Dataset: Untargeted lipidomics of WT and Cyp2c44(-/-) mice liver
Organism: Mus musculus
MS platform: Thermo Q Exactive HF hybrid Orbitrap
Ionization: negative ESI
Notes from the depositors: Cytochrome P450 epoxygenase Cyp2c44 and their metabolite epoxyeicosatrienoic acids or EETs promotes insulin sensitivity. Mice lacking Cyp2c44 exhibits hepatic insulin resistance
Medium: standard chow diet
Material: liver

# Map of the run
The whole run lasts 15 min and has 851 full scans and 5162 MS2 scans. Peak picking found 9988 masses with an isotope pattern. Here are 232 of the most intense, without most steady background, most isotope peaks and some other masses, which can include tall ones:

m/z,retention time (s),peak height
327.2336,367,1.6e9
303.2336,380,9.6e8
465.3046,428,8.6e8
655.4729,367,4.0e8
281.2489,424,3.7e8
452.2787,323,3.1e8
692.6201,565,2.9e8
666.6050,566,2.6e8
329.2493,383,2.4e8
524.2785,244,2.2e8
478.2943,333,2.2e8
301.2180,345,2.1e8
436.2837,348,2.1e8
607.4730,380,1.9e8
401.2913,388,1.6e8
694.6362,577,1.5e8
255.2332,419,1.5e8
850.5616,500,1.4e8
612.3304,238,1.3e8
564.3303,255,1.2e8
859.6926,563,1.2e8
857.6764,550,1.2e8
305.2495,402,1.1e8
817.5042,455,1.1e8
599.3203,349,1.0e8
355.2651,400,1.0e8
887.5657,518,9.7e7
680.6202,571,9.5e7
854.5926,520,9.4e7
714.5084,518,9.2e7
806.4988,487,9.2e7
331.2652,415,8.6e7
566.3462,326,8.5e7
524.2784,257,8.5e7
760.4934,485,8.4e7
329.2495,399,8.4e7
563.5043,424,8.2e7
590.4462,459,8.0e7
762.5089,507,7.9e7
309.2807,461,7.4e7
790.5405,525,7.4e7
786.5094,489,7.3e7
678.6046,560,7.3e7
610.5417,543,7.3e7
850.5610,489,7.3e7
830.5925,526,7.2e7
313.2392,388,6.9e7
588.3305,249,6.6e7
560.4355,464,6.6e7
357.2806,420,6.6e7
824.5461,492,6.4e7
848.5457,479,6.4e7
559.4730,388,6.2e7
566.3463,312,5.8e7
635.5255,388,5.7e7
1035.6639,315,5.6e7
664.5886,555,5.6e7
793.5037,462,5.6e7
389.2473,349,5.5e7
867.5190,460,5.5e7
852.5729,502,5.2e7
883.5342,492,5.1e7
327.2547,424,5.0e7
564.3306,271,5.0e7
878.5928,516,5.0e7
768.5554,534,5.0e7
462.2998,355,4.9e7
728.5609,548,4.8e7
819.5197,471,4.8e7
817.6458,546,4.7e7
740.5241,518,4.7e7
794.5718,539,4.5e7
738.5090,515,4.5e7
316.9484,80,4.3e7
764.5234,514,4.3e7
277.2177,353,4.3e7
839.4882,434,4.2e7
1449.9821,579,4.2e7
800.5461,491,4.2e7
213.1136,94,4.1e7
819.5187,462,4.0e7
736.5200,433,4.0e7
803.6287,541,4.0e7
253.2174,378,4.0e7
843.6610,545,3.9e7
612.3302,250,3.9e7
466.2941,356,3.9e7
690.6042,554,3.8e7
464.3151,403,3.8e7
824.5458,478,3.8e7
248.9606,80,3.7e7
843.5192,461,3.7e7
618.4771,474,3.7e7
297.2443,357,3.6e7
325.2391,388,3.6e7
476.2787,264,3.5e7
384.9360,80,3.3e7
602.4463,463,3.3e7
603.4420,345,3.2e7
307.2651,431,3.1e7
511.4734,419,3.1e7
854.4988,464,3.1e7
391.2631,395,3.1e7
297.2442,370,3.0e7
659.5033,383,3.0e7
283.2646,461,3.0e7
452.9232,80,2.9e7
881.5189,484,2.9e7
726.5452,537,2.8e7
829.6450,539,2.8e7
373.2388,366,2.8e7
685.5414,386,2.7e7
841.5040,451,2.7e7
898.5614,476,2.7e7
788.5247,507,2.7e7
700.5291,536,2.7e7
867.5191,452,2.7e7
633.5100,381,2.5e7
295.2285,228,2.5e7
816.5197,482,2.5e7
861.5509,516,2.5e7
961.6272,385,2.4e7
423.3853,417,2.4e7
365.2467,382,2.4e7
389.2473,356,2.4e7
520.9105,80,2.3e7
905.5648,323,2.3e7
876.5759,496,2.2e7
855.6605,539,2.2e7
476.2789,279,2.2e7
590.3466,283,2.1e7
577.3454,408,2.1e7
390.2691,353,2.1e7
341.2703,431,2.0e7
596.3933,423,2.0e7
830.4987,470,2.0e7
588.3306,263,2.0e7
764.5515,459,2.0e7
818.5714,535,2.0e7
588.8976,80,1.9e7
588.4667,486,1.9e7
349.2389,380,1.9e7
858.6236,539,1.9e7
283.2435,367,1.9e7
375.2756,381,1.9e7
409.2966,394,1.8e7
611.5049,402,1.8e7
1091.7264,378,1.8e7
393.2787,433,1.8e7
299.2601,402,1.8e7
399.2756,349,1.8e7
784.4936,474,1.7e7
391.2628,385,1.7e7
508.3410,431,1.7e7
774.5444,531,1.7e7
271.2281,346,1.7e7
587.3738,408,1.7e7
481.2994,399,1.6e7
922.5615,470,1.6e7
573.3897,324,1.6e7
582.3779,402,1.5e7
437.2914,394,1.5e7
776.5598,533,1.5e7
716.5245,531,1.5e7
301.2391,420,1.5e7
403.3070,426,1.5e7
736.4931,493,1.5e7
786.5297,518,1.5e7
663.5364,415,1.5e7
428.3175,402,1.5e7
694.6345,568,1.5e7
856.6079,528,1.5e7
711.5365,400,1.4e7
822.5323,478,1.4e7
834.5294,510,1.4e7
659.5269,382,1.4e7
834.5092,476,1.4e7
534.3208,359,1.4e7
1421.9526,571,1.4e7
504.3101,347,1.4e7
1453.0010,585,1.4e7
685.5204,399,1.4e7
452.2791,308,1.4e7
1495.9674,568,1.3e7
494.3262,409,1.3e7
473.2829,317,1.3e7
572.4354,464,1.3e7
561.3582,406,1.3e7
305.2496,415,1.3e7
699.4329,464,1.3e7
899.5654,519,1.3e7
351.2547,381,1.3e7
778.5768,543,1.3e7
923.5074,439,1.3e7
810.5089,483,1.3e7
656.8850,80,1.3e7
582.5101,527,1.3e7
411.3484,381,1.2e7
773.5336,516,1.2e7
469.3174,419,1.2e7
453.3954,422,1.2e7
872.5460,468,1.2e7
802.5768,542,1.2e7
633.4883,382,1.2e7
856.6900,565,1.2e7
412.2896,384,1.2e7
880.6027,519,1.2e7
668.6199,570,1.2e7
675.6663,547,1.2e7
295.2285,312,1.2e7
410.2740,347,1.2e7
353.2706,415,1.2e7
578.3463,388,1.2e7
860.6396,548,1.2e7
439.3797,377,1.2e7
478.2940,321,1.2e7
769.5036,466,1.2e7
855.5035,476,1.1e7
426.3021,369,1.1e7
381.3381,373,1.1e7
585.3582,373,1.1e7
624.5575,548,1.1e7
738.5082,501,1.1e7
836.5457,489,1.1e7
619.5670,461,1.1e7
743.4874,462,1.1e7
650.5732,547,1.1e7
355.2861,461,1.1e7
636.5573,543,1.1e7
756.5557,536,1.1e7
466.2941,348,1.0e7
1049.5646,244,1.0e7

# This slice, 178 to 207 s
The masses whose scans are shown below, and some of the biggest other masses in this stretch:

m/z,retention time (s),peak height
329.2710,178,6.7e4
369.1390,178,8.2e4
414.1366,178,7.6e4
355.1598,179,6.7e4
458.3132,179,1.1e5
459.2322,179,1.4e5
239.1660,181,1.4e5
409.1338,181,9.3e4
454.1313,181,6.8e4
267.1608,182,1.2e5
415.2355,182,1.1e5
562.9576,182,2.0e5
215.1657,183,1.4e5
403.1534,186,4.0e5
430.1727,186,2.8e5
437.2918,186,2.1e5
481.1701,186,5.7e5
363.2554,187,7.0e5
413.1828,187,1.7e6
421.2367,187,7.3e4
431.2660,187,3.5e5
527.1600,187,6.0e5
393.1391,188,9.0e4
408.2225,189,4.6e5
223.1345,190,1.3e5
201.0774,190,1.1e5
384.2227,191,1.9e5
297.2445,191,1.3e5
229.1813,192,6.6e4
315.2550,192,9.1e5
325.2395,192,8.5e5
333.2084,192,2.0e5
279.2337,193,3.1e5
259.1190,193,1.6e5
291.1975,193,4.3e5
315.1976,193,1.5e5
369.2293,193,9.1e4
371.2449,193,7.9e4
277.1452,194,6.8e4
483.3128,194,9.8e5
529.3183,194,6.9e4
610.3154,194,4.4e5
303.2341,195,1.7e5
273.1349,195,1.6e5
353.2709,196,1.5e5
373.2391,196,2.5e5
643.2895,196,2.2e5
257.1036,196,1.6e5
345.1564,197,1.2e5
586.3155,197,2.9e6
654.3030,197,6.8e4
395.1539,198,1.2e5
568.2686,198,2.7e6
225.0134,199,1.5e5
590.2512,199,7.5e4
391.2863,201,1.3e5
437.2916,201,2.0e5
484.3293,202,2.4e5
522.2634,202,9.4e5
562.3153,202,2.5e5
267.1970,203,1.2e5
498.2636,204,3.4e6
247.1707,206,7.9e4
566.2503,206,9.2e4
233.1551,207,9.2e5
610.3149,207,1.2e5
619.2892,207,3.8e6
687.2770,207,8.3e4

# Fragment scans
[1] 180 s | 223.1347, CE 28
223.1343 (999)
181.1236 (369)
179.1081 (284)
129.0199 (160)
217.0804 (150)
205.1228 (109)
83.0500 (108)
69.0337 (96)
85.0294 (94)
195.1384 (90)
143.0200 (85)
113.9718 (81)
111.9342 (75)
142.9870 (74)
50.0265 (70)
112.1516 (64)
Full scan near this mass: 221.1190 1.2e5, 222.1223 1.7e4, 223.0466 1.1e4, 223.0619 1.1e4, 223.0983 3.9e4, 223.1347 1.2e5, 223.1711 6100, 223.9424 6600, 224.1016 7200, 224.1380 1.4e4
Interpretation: Tentative composition C13H19O3-. Estimated probability 0.88.
Annotated peaks: 223.1343: precursor | 205.1228: C13H17O2- (loss of H2O) | 195.1384: C12H19O2- (loss of CO) | 181.1236: C11H17O2- (loss of C2H2O) | 179.1081: C11H15O2- (loss of C2H4O) | 85.0294: C4H5O2- | 83.0500: C5H7O- | 69.0337: C4H5O-

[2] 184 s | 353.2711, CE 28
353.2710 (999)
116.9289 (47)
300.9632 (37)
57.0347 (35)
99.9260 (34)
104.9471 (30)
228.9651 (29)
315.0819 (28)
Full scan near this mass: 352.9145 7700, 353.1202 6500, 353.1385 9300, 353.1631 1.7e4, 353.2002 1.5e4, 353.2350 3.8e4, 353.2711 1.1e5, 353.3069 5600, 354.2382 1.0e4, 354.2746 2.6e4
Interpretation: Tentative composition C21H37O4-. This scan alone may not settle the call. The spectrum may be mixed.

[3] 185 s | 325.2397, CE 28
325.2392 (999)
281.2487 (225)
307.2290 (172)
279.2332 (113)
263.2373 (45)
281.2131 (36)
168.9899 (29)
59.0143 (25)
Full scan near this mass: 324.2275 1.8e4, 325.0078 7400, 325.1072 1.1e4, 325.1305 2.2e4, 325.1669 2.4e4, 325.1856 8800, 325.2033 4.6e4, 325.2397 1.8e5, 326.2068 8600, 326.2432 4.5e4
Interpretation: Ion formula C19H33O4-; adduct and structure open. Estimated probability 0.99.
Annotated peaks: 325.2392: precursor | 307.2290: C19H31O3- (loss of H2O) | 281.2487: C18H33O2- (loss of CO2) | 281.2131: C17H29O3- (loss of C2H4O) | 279.2332: C18H31O2- (loss of CH2O2) | 263.2373: C18H31O- (loss of CH2O3) | 59.0143: C2H3O2-

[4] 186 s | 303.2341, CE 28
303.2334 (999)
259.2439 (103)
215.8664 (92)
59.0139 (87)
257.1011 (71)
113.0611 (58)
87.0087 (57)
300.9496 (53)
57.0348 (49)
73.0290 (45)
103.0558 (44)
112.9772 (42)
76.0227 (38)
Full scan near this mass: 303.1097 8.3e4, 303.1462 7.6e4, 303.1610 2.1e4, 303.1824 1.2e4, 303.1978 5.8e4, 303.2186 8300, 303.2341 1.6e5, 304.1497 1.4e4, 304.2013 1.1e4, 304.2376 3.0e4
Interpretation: Ion formula C20H31O2-; adduct and structure open. This scan alone may not settle the call. Estimated probability 0.91. The spectrum may be mixed.
Annotated peaks: 303.2334: precursor | 259.2439: C19H31- (loss of CO2) | 113.0611: C6H9O2- | 103.0558: C8H7- | 73.0290: C3H5O2- | 59.0139: C2H3O2- | 57.0348: C3H5O-

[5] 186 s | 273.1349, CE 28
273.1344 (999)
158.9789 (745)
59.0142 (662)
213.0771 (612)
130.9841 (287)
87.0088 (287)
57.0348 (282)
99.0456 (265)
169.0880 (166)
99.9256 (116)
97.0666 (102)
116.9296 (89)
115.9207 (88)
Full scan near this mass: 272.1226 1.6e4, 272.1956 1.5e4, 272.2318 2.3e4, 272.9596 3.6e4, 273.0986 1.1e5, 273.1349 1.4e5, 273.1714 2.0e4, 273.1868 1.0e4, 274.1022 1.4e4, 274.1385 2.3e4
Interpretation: Tentative composition C13H21O6-. Estimated probability 0.51. The spectrum may be mixed.
Annotated peaks: 273.1344: precursor | 213.0771: C10H13O5- (loss of C3H8O) | 169.0880: C9H13O3- | 99.0456: C5H7O2- | 97.0666: C6H9O- | 87.0088: C3H3O3- | 59.0142: C2H3O2- | 57.0348: C3H5O-

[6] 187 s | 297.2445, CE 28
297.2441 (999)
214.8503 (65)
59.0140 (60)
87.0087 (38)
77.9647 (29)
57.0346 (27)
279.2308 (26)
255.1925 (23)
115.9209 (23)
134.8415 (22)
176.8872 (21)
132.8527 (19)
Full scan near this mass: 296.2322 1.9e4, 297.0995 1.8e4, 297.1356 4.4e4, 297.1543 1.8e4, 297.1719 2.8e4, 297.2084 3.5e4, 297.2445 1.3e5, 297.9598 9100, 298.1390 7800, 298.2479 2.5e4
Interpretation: Tentative composition C18H33O3-. The spectrum may be mixed.

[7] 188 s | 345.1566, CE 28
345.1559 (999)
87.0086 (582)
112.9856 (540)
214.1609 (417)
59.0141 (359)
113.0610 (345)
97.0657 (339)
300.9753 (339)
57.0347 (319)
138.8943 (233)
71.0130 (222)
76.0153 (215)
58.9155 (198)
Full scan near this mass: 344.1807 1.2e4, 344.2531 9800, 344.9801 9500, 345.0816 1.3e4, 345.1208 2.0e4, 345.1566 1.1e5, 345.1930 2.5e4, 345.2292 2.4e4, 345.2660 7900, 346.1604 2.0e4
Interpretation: Tentative composition C16H25O8-. The call may need more than this one scan. Estimated probability 0.61. The spectrum may be mixed.
Annotated peaks: 345.1559: precursor | 113.0610: C6H9O2- | 97.0657: C6H9O- | 87.0086: C3H3O3- | 71.0130: C3H3O2- | 59.0141: C2H3O2- | 57.0347: C3H5O-

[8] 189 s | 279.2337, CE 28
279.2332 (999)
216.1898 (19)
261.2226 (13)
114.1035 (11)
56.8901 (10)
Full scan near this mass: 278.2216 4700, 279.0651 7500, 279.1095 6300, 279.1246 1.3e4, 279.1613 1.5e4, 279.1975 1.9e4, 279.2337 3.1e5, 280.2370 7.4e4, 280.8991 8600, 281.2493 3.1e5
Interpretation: Tentative composition C18H31O2-. This scan alone may not settle the call.

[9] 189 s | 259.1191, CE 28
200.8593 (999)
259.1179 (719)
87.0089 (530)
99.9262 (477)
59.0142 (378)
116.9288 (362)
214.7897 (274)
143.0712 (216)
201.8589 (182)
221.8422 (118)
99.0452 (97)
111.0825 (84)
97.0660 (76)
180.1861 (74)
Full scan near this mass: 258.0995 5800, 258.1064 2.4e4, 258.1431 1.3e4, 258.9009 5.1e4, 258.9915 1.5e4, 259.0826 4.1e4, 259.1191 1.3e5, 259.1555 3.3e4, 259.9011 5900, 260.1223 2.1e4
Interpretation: Tentative composition C12H19O6-. The call may need more than this one scan. Some main peaks are unassigned, so the spectrum may be mixed. The spectrum may be mixed.

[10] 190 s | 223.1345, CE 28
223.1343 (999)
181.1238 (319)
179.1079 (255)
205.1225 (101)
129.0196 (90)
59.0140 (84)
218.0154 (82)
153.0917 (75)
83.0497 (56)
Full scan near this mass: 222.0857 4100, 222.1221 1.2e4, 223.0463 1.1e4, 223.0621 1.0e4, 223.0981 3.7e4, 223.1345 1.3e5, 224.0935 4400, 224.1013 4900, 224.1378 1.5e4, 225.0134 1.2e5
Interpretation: Ion formula C13H19O3-; adduct and structure open. Estimated probability 1.00.
Annotated peaks: 223.1343: precursor | 181.1238: C11H17O2- (loss of C2H2O) | 179.1079: C11H15O2- (loss of C2H4O) | 153.0917: C9H13O2- (loss of C4H6O) | 83.0497: C5H7O- | 59.0140: C2H3O2-

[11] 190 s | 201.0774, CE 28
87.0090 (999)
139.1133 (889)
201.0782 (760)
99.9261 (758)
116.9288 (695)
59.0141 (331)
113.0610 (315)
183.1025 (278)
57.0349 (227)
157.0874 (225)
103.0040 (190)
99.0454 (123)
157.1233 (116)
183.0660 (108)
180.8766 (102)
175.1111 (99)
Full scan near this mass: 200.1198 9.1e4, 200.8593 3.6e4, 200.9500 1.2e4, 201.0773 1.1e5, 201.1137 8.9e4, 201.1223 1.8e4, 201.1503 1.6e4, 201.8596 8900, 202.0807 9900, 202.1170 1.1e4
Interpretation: Tentative composition C9H13O5-. The call may need more than this one scan. The spectrum may be mixed.

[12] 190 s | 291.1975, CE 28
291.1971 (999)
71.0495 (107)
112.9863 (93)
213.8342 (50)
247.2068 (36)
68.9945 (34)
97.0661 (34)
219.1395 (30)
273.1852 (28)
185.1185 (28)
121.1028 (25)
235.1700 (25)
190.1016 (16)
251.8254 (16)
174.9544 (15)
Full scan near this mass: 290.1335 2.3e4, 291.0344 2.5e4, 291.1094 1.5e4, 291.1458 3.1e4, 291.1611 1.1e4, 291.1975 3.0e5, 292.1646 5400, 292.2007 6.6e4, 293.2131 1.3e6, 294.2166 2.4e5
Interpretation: A weak lead: FA 18:4;O, C18H28O3, [M-H]-. Estimated probability 0.52.
Annotated peaks: 291.1971: precursor | 273.1852: C18H25O2- (loss of H2O) | 247.2068: C17H27O- (loss of CO2) | 235.1700: C15H23O2- (loss of C3H4O) | 219.1395: C14H19O2- (loss of C4H8O) | 185.1185: C10H17O3- | 121.1028: C9H13- | 97.0661: C6H9O- | 71.0495: C4H7O-

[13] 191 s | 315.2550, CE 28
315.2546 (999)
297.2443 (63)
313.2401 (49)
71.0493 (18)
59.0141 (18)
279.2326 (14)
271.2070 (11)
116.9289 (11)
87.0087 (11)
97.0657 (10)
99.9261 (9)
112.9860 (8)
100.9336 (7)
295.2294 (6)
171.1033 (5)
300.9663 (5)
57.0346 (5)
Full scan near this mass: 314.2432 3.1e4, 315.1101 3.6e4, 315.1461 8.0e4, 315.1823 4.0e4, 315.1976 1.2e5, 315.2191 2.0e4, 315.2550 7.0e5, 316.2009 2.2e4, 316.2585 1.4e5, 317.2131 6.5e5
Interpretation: Ion formula C18H35O4-; adduct and structure open. Estimated probability 0.94. Likely class: Fatty Acyls.
Annotated peaks: 315.2546: precursor | 297.2443: C18H33O3- (loss of H2O) | 279.2326: C18H31O2- (loss of 2 H2O) | 171.1033: C9H15O3- | 97.0657: C6H9O- | 87.0087: C3H3O3- | 59.0141: C2H3O2- | 57.0346: C3H5O-

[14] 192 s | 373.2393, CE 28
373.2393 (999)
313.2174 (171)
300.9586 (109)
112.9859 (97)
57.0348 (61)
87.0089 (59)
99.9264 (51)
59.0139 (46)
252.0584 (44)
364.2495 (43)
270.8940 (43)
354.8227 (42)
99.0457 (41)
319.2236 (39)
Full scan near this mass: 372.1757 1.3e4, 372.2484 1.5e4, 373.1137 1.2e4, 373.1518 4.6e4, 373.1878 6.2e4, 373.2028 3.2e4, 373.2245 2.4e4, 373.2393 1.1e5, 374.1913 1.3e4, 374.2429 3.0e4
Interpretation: Tentative composition C23H33O4-. This scan alone may not settle the call. The spectrum may be mixed.

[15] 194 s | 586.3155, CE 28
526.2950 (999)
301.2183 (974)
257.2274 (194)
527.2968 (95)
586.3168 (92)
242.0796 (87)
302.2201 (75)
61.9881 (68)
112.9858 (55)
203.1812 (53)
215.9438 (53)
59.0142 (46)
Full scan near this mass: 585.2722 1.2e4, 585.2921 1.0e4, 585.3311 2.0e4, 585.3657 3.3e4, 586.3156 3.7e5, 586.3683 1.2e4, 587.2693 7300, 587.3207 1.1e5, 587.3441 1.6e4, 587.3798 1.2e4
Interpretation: [M+HCOO]- of LPC 20:5, C28H48NO7P (rule-based lipid annotation).
Annotated peaks: 586.3168: precursor | 526.2950: C27H45NO7P- (loss of C2H4O2) | 301.2183: C20H29O2- | 257.2274: C19H29- | 242.0796: C7H17NO6P- | 203.1812: C15H23- | 59.0142: C2H3O2-

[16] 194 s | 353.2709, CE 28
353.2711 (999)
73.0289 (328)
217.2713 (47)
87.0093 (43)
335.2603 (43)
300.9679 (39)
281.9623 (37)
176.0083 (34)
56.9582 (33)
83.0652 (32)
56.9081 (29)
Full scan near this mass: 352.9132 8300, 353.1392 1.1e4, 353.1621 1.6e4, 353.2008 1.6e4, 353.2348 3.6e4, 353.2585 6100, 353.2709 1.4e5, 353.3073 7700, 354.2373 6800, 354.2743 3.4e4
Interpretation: Ion formula C21H37O4-; adduct and structure open. Estimated probability 0.93.
Annotated peaks: 353.2711: precursor | 335.2603: C21H35O3- (loss of H2O) | 87.0093: C3H3O3- | 73.0289: C3H5O2-

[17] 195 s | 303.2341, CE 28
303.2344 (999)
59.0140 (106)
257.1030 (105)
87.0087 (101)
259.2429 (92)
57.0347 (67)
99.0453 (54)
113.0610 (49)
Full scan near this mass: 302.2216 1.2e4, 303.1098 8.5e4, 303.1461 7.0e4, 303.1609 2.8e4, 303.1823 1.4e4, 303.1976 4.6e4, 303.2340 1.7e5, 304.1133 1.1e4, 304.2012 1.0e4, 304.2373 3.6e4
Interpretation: C20H31O2-; most likely C20H32O2 as [M-H]-. No structure assigned. Estimated probability 0.86. The spectrum may be mixed.
Annotated peaks: 303.2344: precursor | 259.2429: C19H31- (loss of CO2) | 113.0610: C6H9O2- | 99.0453: C5H7O2- | 59.0140: C2H3O2- | 57.0347: C3H5O-

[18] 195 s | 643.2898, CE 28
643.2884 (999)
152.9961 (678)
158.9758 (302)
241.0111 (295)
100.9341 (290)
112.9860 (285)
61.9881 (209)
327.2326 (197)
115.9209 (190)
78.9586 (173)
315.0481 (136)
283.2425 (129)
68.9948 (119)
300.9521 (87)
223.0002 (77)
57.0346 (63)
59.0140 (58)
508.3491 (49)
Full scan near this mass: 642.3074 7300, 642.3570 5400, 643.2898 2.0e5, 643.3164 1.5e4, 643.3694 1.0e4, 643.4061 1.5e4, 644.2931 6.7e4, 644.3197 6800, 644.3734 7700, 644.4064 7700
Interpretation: Fragments are those of a lysophosphatidylinositol. Mass fits LPI 22:6, C31H49O12P, as [M-H]-.
Annotated peaks: 643.2884: precursor | 327.2326: C22H31O2- | 315.0481: C9H16O10P- | 283.2425: C21H31- | 152.9961: C3H6O5P- | 78.9586: O3P- | 59.0140: C2H3O2- | 57.0346: C3H5O-

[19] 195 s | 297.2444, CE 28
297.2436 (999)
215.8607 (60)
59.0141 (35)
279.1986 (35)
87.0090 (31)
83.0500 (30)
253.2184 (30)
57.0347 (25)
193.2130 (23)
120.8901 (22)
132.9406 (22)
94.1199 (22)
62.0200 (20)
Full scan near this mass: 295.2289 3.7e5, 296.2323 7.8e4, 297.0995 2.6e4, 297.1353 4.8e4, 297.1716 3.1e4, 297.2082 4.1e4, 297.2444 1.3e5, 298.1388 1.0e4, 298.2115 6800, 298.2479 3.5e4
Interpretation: Tentative composition C18H33O3-. The spectrum may be mixed.

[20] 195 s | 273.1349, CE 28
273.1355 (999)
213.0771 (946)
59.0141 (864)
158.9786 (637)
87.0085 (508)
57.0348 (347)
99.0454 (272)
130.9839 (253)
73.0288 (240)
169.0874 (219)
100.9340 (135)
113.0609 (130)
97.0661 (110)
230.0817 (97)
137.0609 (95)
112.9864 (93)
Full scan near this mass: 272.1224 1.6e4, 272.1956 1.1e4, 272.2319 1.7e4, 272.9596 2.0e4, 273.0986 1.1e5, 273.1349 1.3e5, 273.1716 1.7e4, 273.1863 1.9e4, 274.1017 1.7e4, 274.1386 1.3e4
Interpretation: Tentative composition C13H21O6-. Estimated probability 0.51. The spectrum may be mixed.
Annotated peaks: 273.1355: precursor | 213.0771: C10H13O5- (loss of C3H8O) | 169.0874: C9H13O3- | 137.0609: C8H9O2- | 113.0609: C6H9O2- | 99.0454: C5H7O2- | 97.0661: C6H9O- | 87.0085: C3H3O3- | 73.0288: C3H5O2- | 59.0141: C2H3O2- | 57.0348: C3H5O-

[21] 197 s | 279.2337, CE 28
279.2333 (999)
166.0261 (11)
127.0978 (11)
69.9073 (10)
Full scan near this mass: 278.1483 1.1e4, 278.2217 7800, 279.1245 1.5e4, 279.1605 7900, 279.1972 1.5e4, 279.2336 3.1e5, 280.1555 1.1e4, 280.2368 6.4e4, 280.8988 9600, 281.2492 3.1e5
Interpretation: Tentative composition C18H31O2-.

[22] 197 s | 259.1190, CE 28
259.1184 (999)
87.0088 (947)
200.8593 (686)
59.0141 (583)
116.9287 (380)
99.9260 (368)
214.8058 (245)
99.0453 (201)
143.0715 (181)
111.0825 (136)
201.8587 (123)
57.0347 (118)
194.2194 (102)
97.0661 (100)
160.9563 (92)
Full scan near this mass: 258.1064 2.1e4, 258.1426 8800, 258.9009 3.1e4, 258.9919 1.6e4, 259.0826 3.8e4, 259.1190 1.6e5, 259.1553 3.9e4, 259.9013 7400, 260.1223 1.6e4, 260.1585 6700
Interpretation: Ion formula C12H19O6-; adduct and structure open. Estimated probability 0.96.
Annotated peaks: 259.1184: precursor | 143.0715: C7H11O3- | 111.0825: C7H11O- | 99.0453: C5H7O2- | 97.0661: C6H9O- | 87.0088: C3H3O3- | 59.0141: C2H3O2- | 57.0347: C3H5O-

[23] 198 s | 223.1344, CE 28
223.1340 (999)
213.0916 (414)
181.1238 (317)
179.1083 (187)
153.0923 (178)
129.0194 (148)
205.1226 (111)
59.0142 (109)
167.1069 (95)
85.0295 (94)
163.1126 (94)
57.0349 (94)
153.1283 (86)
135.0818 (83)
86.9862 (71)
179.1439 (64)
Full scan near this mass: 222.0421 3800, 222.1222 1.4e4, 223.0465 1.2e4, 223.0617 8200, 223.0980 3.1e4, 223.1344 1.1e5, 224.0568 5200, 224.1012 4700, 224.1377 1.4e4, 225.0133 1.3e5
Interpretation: Ion formula C13H19O3-; adduct and structure open. Estimated probability 0.99.
Annotated peaks: 223.1340: precursor | 181.1238: C11H17O2- (loss of C2H2O) | 179.1439: C12H19O- (loss of CO2) | 179.1083: C11H15O2- (loss of C2H4O) | 163.1126: C11H15O- (loss of C2H4O2) | 153.1283: C10H17O- (loss of C3H2O2) | 153.0923: C9H13O2- (loss of C4H6O) | 135.0818: C9H11O- (loss of C4H8O2) | 85.0295: C4H5O2- | 59.0142: C2H3O2- | 57.0349: C3H5O-

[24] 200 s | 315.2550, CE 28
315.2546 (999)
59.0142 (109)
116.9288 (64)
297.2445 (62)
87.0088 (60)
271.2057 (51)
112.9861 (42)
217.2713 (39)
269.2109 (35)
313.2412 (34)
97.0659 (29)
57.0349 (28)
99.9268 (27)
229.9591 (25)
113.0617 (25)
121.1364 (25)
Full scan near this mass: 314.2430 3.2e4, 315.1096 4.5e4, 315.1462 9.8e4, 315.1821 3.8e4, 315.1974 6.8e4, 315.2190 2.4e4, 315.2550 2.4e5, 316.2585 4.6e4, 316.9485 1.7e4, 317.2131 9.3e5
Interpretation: Tentative composition C18H35O4-. The spectrum may be mixed.

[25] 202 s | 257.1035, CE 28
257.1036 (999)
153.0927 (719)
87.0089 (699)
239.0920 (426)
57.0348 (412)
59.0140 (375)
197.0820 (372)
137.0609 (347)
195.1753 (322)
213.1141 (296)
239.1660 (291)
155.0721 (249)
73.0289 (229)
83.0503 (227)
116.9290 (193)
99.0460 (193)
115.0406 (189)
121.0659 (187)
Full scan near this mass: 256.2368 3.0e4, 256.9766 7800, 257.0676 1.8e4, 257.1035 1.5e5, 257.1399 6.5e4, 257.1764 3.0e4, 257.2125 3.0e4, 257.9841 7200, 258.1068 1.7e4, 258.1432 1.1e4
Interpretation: Ion formula C12H17O6-; adduct and structure open. Estimated probability 1.00.
Annotated peaks: 257.1036: precursor | 239.0920: C12H15O5- (loss of H2O) | 213.1141: C11H17O4- (loss of CO2) | 197.0820: C10H13O4- (loss of C2H4O2) | 155.0721: C8H11O3- | 153.0927: C9H13O2- | 137.0609: C8H9O2- | 121.0659: C8H9O- | 115.0406: C5H7O3- | 99.0460: C5H7O2- | 87.0089: C3H3O3- | 83.0503: C5H7O- | 73.0289: C3H5O2- | 59.0140: C2H3O2- | 57.0348: C3H5O-

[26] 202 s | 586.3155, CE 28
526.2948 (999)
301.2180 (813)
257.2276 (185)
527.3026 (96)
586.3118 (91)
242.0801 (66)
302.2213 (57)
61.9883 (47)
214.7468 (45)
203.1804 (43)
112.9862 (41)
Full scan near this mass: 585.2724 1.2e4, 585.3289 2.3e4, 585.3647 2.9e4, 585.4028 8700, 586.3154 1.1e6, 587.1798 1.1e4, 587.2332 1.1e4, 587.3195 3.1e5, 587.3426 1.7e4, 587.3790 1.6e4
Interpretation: Lipid: LPC 20:5 (C28H48NO7P, [M+HCOO]-).
Annotated peaks: 586.3118: precursor | 526.2948: C27H45NO7P- (loss of C2H4O2) | 301.2180: C20H29O2- | 257.2276: C19H29- | 242.0801: C7H17NO6P- | 203.1804: C15H23-

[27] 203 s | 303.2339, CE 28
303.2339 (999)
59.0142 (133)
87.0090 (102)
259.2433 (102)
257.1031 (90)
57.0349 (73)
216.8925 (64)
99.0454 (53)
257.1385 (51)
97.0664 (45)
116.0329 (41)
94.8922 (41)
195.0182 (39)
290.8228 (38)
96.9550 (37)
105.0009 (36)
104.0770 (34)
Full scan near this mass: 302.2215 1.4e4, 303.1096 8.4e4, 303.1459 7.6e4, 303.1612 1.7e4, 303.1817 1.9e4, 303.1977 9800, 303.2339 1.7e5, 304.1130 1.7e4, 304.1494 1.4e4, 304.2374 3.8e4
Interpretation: Tentative composition C20H31O2-. This scan alone may not settle the call. The spectrum may be mixed.

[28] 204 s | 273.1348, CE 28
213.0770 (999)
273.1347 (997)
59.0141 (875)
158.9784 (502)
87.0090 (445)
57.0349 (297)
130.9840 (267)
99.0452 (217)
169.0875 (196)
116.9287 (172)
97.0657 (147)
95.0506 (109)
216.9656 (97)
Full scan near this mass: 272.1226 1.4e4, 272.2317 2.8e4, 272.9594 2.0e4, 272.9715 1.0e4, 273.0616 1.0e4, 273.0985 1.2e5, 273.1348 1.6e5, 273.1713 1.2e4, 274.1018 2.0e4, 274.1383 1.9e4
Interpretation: Tentative composition C13H21O6-. Estimated probability 0.51. The spectrum may be mixed.
Annotated peaks: 273.1347: precursor | 213.0770: C10H13O5- (loss of C3H8O) | 169.0875: C9H13O3- | 99.0452: C5H7O2- | 97.0657: C6H9O- | 95.0506: C6H7O- | 87.0090: C3H3O3- | 59.0141: C2H3O2- | 57.0349: C3H5O-

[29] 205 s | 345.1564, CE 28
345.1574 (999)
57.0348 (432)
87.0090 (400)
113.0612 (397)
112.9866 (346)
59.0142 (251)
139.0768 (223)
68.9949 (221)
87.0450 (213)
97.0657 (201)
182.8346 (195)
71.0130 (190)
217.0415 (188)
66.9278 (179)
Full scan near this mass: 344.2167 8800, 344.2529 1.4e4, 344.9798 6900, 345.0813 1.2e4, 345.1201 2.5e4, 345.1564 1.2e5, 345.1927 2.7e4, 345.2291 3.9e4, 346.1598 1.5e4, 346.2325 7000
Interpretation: Tentative composition C16H25O8-. Estimated probability 0.61. The spectrum may be mixed.
Annotated peaks: 345.1574: precursor | 139.0768: C8H11O2- | 113.0612: C6H9O2- | 97.0657: C6H9O- | 87.0450: C4H7O2- | 87.0090: C3H3O3- | 71.0130: C3H3O2- | 59.0142: C2H3O2- | 57.0348: C3H5O-

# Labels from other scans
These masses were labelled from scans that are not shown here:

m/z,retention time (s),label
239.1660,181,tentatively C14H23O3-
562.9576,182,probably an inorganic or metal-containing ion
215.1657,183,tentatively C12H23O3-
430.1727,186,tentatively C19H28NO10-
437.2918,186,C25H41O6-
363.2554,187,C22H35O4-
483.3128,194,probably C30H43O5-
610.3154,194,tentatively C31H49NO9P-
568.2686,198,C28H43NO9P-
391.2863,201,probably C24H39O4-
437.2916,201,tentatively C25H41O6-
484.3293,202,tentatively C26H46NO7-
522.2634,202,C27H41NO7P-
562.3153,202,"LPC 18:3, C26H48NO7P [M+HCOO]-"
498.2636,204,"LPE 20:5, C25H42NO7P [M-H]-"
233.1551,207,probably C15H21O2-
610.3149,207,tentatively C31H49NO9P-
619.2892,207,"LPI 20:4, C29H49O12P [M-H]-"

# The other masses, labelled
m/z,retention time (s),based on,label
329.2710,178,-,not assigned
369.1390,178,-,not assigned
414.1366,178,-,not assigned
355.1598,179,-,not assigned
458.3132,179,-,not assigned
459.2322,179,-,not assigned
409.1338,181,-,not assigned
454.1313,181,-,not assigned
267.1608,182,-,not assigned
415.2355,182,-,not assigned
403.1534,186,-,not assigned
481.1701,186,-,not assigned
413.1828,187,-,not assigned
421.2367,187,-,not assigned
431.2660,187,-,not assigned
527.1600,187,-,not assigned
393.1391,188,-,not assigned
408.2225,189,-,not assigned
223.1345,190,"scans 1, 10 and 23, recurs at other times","tentatively C13H19O3- (perhaps background, or a peak's tail)"
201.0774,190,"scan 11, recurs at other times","tentatively C9H13O5- (the spectrum may be mixed) (perhaps background, or a peak's tail)"
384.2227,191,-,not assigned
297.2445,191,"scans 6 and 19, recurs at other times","tentatively C18H33O3- (the spectrum may be mixed) (perhaps background, or a peak's tail)"
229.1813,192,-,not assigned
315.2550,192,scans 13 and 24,C18H35O4-
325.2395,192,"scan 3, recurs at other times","C19H33O4- (perhaps background, or a peak's tail)"
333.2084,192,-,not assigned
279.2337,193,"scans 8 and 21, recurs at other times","tentatively C18H31O2- (perhaps background, or a peak's tail)"
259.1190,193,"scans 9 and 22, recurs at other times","tentatively C12H19O6- (the spectrum may be mixed) (perhaps background, or a peak's tail)"
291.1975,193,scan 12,"tentatively FA 18:4;O, C18H28O3 [M-H]-"
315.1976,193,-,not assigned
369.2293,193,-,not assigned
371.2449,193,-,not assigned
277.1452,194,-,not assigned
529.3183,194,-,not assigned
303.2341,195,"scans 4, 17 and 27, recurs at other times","probably C20H32O2 [M-H]- (the spectrum may be mixed) (perhaps background, or a peak's tail)"
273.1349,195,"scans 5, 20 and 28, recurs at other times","tentatively C13H21O6- (the spectrum may be mixed) (perhaps background, or a peak's tail)"
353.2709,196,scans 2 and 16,tentatively C21H37O4- (the spectrum may be mixed)
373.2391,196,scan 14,tentatively C23H33O4- (the spectrum may be mixed)
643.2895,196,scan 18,"LPI 22:6, C31H49O12P [M-H]-"
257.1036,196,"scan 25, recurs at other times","C12H17O6- (perhaps background, or a peak's tail)"
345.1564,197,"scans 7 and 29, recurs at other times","tentatively C16H25O8- (the spectrum may be mixed) (perhaps background, or a peak's tail)"
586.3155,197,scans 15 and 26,"LPC 20:5, C28H48NO7P [M+HCOO]-"
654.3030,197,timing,probably [M+HCOO+HCOONa]- of the molecule that gives 586.3155 (LPC 20:5)
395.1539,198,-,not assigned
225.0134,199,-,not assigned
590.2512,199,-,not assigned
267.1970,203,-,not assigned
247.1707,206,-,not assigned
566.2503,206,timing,probably [M-H+HCOONa]- of the molecule that gives 498.2636 (LPE 20:5)
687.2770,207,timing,probably [M-H+HCOONa]- of the molecule that gives 619.2892 (LPI 20:4)

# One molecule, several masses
- At 197 s, 2 masses probably come from one molecule, LPC 20:5 (C28H48NO7P): 586.3155 [M+HCOO]- and 654.3030 [M+HCOO+HCOONa]-.
- At 204 s, 2 masses probably come from one molecule, LPE 20:5 (C25H42NO7P): 498.2636 [M-H]- and 566.2503 [M-H+HCOONa]-.
- At 207 s, 2 masses probably come from one molecule, LPI 20:4 (C29H49O12P): 619.2892 [M-H]- and 687.2770 [M-H+HCOONa]-.